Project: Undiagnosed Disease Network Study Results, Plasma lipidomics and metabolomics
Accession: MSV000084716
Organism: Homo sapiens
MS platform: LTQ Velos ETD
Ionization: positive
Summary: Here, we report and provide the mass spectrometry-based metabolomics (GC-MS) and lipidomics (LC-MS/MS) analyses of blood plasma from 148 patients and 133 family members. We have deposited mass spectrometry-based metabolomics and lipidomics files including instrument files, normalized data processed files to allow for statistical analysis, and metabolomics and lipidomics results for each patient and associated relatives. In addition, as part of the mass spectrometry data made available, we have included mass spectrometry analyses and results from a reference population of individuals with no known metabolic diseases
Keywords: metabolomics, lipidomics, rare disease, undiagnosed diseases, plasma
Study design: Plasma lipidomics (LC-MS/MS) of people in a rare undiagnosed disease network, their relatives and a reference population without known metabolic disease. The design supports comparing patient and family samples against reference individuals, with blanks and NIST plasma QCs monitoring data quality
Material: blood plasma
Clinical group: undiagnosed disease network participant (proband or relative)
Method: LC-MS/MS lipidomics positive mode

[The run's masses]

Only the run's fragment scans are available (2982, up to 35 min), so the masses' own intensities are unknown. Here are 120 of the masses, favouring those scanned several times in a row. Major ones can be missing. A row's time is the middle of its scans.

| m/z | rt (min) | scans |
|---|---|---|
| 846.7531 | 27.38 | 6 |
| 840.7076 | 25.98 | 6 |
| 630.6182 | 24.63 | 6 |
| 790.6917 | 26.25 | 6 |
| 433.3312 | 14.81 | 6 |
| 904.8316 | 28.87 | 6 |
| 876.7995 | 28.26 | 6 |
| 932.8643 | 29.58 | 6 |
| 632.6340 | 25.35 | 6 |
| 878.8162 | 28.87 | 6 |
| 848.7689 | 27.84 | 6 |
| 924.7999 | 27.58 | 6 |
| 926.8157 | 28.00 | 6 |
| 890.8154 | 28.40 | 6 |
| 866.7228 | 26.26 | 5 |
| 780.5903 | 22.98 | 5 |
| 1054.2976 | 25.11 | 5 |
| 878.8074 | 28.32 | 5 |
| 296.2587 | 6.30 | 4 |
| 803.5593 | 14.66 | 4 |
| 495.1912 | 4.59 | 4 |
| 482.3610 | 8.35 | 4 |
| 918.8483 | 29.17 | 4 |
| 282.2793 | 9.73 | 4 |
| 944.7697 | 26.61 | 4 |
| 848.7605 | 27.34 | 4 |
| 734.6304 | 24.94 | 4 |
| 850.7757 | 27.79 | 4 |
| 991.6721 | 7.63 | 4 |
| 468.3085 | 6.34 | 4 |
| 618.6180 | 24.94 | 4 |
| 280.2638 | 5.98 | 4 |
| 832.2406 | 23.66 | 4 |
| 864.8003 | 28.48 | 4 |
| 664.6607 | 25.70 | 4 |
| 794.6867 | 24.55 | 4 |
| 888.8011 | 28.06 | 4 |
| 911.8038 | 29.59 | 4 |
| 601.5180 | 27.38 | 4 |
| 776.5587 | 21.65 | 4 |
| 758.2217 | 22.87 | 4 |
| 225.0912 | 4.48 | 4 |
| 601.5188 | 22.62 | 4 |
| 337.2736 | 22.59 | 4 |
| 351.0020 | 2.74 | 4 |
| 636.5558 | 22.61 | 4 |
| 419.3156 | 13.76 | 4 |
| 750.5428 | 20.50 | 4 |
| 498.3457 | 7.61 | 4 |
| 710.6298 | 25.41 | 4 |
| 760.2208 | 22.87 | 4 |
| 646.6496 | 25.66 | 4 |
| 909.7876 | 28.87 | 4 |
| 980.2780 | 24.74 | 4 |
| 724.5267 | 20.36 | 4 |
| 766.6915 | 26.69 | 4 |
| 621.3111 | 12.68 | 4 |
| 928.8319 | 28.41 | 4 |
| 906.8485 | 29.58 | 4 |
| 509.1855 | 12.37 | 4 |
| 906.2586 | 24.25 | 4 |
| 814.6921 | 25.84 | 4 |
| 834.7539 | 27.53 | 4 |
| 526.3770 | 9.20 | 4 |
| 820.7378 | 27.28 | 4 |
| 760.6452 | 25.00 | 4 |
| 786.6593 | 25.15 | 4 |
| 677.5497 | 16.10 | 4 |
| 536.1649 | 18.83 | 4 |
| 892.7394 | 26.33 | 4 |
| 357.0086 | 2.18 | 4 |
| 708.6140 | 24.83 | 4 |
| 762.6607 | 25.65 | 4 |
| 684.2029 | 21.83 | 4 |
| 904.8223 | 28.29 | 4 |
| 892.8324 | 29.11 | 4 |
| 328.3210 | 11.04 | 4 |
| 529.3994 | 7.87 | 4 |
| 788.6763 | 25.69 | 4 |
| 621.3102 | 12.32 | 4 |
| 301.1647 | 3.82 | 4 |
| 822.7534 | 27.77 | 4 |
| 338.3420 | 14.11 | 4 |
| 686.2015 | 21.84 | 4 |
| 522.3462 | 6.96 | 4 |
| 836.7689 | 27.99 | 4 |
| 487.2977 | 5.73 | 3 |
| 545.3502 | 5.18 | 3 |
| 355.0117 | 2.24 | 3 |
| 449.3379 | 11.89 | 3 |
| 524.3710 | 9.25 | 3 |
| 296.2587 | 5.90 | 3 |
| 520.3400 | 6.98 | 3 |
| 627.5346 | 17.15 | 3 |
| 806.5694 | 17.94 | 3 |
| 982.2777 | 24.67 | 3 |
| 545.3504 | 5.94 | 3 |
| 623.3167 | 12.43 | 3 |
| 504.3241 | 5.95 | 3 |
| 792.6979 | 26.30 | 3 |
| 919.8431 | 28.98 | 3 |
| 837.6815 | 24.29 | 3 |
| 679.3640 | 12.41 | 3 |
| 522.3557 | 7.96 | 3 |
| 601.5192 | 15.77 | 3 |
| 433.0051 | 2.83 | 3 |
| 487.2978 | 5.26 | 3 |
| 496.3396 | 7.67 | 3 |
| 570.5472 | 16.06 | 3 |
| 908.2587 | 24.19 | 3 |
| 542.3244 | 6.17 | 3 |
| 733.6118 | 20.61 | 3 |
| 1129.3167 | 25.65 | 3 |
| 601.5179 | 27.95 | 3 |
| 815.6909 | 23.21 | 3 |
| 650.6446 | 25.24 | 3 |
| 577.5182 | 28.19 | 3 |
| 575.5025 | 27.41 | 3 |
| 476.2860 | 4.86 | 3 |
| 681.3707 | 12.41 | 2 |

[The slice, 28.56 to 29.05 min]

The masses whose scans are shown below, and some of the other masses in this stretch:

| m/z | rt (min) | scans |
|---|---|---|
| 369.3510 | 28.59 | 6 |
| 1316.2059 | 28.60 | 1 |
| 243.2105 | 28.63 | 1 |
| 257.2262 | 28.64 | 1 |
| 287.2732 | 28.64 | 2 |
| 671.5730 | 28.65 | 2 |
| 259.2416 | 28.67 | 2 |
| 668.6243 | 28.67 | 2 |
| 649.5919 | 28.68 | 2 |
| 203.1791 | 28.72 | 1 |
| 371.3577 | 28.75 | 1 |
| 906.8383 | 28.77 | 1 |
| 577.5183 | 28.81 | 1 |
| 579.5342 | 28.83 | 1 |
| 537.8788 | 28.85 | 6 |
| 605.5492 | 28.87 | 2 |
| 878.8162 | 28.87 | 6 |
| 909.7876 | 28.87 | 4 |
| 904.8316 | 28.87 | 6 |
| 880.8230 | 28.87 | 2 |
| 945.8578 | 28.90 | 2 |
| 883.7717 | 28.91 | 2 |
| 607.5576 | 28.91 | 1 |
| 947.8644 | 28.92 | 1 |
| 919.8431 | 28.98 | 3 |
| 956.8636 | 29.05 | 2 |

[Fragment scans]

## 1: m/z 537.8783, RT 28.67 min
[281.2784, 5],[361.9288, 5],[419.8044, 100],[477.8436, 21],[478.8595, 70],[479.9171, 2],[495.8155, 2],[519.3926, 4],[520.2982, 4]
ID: Likely inorganic or metal-containing ion. (p = 0.65)

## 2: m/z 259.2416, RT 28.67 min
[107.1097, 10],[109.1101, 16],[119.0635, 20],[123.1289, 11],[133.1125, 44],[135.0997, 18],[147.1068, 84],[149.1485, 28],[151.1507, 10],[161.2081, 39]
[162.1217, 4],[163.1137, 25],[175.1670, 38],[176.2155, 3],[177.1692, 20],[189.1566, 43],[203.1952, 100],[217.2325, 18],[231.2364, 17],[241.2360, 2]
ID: Composition C19H31+; not identified further. A better scan would help confirm this. Some main peaks are unassigned, so the spectrum may be mixed.

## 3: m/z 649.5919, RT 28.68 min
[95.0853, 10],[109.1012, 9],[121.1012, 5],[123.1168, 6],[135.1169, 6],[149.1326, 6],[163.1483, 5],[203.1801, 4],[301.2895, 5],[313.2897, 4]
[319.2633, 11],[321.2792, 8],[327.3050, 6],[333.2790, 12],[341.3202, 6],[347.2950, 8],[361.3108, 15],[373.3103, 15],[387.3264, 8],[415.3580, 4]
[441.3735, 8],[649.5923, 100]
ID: Tentatively the lipid CE 18:2 (C45H76O2, [M+H]+). (p = 0.51).
Peak assignments:
649.5923 C45H77O2+ (precursor)
441.3735 C30H49O2+
415.3580 C28H47O2+
387.3264 C26H43O2+
373.3103 C25H41O2+
361.3108 C24H41O2+
347.2950 C23H39O2+
341.3202 C25H41+
333.2790 C22H37O2+
327.3050 C24H39+
321.2792 C21H37O2+
319.2633 C21H35O2+
313.2897 C23H37+
301.2895 C22H37+
203.1801 C15H23+
163.1483 C12H19+
149.1326 C11H17+
135.1169 C10H15+
123.1168 C9H15+
121.1012 C9H13+
109.1012 C8H13+
95.0853 C7H11+

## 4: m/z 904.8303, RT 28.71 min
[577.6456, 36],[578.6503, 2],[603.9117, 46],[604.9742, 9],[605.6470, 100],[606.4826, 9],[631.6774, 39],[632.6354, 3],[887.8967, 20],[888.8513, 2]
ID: Best ion formula, uncertain: C57H110NO6+. (p = 0.79).
Peak assignments:
631.6774 C44H87O+

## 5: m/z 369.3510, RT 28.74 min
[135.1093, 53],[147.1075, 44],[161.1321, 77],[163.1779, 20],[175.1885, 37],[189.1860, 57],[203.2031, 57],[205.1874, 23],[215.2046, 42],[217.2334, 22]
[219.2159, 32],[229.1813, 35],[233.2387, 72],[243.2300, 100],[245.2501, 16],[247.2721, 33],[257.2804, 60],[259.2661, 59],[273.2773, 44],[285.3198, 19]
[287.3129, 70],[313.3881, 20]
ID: Best ion formula, uncertain: C27H45+. A better scan would help confirm this. Some main peaks are unassigned, so the spectrum may be mixed.

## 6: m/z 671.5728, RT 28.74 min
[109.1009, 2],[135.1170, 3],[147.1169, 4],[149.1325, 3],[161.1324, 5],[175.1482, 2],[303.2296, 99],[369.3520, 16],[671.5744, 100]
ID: Comes out with scan 3, and the two masses fit one molecule, C45H76O2, as [M+H]+ there and [M+Na]+ here. Tentatively the lipid CE 18:2 (C45H76O2, [M+Na]+). (p = 0.58).
Peak assignments:
671.5744 C45H76NaO2+ (precursor)
369.3520 C27H45+
303.2296 C18H32NaO2+
161.1324 C12H17+
147.1169 C11H15+

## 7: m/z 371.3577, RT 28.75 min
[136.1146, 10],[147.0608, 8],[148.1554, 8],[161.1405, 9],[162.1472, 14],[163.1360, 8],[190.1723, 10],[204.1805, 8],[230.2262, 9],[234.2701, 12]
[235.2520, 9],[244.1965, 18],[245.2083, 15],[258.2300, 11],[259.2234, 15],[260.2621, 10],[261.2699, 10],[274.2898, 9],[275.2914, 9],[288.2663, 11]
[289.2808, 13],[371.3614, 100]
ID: Fragments with one fitting formula: 161.1405 C6H17N4O+, 148.1554 C5H18N5+. Formula: undetermined. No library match.

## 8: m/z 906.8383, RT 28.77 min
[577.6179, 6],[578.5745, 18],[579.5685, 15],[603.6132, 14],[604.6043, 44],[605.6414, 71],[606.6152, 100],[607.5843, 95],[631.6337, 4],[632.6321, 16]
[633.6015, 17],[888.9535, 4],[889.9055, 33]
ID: Composition C57H110NO6+; not identified further. The selected precursor is its M+2 isotope peak.

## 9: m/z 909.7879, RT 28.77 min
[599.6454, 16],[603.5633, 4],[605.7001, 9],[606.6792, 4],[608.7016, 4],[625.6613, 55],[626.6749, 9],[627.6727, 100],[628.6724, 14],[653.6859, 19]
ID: Composition C57H106NaO6+; not identified further. A better scan would help confirm this.

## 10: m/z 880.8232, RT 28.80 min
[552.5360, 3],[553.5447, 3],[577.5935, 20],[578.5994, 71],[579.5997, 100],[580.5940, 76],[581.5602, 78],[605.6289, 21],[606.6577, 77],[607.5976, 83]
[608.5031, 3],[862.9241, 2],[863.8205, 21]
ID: Composition C55H108NO6+; not identified further. The selected precursor is its M+2 isotope peak.

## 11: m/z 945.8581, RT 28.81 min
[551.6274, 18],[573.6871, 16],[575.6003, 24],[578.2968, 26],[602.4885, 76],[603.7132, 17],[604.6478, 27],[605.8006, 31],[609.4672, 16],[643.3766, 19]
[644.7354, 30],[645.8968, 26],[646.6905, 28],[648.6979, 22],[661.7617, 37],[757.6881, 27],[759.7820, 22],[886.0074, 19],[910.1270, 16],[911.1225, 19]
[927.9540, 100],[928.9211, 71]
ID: Best ion formula, uncertain: C59H113N2O6+. This ion alone may not settle the call.

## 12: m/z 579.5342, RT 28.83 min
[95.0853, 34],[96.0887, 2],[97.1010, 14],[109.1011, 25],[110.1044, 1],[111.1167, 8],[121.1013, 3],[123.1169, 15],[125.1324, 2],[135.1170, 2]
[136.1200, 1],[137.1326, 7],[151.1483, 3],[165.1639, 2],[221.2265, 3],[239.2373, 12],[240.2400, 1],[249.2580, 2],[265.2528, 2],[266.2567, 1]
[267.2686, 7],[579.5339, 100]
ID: Best ion formula, uncertain: C37H71O4+.
Peak assignments:
579.5339 C37H71O4+ (precursor)
267.2686 C18H35O+
265.2528 C18H33O+
249.2580 C18H33+
239.2373 C16H31O+
221.2265 C16H29+
165.1639 C12H21+
151.1483 C11H19+
137.1326 C10H17+
135.1170 C10H15+
125.1324 C9H17+
123.1169 C9H15+
121.1013 C9H13+
111.1167 C8H15+
109.1011 C8H13+
97.1010 C7H13+
95.0853 C7H11+

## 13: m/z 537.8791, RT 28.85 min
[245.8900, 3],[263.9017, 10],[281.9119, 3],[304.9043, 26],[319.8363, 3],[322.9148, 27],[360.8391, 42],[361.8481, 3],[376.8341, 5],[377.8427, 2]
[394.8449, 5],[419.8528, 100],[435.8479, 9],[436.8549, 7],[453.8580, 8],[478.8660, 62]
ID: Likely inorganic or metal-containing ion. (p = 0.80)

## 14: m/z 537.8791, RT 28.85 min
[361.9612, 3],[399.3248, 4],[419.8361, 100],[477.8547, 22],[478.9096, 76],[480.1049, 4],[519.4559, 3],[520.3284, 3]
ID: Likely inorganic or metal-containing ion. A better scan would help confirm this. (p = 0.78)

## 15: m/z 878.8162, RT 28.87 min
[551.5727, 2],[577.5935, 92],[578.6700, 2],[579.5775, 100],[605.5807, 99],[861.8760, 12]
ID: Best ion formula, uncertain: C55H108NO6+. A better scan would help confirm this.

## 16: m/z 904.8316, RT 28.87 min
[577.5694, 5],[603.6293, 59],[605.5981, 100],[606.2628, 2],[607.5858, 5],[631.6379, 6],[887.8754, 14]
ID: Best ion formula, uncertain: C57H110NO6+.

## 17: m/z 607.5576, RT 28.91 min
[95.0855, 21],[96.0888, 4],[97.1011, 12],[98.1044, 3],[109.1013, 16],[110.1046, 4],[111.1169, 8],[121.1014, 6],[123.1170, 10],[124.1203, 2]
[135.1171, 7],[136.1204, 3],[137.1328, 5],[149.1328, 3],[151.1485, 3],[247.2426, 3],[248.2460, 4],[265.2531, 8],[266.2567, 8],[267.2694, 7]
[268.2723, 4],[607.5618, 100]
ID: Fragments with one fitting formula: 151.1485 C11H19+, 149.1328 C11H17+, 137.1328 C10H17+, 135.1171 C10H15+, 123.1170 C9H15+, 121.1014 C9H13+, 111.1169 C8H15+, 109.1013 C8H13+, 97.1011 C7H13+, 95.0855 C7H11+. Candidate ion formulas, none certain: C39H76O2P+, score 0.09. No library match.

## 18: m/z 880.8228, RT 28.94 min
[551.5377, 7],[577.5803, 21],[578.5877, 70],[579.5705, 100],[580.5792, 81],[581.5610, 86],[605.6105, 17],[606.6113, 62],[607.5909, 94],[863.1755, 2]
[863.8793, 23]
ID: Best ion formula, uncertain: C55H108NO6+. The selected precursor is its M+2 isotope peak. (p = 0.78)

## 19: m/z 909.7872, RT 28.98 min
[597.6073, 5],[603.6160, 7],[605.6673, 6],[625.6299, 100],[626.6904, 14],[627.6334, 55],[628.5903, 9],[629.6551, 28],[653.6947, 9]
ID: Ion C57H106NaO6+, likely [M+Na]+ of C57H106O6; structure open. (p = 0.92). Likely class: Glycerolipids. A better scan would help confirm this.
Peak assignments:
629.6551 C42H86NaO+
625.6299 C44H81O+

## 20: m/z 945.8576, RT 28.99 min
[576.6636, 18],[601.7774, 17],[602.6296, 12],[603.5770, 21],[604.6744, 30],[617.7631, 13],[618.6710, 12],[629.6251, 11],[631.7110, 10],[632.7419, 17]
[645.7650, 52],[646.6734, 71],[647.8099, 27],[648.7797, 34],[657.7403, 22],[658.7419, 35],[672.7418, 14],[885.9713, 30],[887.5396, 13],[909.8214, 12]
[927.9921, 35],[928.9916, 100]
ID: Best ion formula, uncertain: C59H113N2O6+. This ion alone may not settle the call.

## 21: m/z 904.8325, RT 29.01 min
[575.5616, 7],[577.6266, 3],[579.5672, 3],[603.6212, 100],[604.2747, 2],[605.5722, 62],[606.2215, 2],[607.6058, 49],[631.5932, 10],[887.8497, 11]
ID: Appears at about the same time as scan 19, and the two masses fit one molecule, C57H106O6, as [M+Na]+ there and [M+NH4]+ here. That would make the ion C57H110NO6+.

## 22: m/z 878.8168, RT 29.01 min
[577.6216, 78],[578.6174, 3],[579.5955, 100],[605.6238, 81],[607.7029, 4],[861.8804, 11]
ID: Composition C55H108NO6+; not identified further. (p = 0.98). Likely class: Glycerolipids. A better scan would help confirm this.
Peak assignments:
605.6238 C41H81O2+

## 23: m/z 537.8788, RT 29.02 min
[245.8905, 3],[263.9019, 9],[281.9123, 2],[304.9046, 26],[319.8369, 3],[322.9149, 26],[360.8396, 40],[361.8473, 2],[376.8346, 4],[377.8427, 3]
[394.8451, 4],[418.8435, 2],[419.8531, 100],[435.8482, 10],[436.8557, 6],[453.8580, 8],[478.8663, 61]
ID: Likely inorganic or metal-containing ion. (p = 0.80)

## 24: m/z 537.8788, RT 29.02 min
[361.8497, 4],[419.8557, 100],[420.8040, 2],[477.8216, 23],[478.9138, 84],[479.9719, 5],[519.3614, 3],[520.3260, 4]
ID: Likely inorganic or metal-containing ion. A better scan would help confirm this. (p = 0.78)

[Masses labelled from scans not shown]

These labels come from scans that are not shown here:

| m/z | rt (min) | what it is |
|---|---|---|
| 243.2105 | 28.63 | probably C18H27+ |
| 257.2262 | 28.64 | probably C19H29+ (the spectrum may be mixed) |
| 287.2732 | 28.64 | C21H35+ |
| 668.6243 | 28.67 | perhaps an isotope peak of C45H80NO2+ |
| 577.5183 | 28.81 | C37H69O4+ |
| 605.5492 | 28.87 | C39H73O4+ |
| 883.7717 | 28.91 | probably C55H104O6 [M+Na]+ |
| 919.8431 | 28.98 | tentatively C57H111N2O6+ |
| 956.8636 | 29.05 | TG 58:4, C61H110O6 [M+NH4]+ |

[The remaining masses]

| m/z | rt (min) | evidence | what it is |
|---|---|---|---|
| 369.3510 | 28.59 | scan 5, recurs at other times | tentatively C27H45+ (the spectrum may be mixed) (perhaps background, or a peak's tail) |
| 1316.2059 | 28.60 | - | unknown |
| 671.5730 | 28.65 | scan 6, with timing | probably [M+Na]+ of the molecule that gives 649.5919 (tentatively CE 18:2) |
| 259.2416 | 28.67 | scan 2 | probably C19H31+ (the spectrum may be mixed) |
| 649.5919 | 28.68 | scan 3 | tentatively CE 18:2, C45H76O2 [M+H]+ |
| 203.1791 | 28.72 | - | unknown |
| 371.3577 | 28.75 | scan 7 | unknown |
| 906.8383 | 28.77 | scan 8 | perhaps an isotope peak of C57H110NO6+ |
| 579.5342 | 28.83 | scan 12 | tentatively C37H71O4+ |
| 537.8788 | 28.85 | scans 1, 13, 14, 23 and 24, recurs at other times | probably an inorganic or metal-containing ion (perhaps background, or a peak's tail) |
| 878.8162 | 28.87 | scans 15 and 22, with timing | probably [M+NH4]+ of the molecule that gives 883.7717 (C55H104O6) |
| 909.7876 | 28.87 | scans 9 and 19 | probably C57H106O6 [M+Na]+ |
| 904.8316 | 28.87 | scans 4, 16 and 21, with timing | probably [M+NH4]+ of the molecule that gives 909.7876 (C57H106O6) |
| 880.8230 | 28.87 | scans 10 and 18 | perhaps an isotope peak of C55H108NO6+ |
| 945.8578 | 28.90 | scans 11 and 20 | tentatively C59H113N2O6+ |
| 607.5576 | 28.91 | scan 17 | unknown |
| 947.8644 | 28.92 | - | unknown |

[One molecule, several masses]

- At 28.68 min, 2 masses probably come from one molecule, tentatively CE 18:2 (C45H76O2): 649.5919 [M+H]+ and 671.5730 [M+Na]+.
- At 28.87 min, 2 masses probably come from one molecule, C57H106O6: 909.7876 [M+Na]+ and 904.8316 [M+NH4]+.
- At 28.91 min, 2 masses probably come from one molecule, C55H104O6: 883.7717 [M+Na]+ and 878.8162 [M+NH4]+.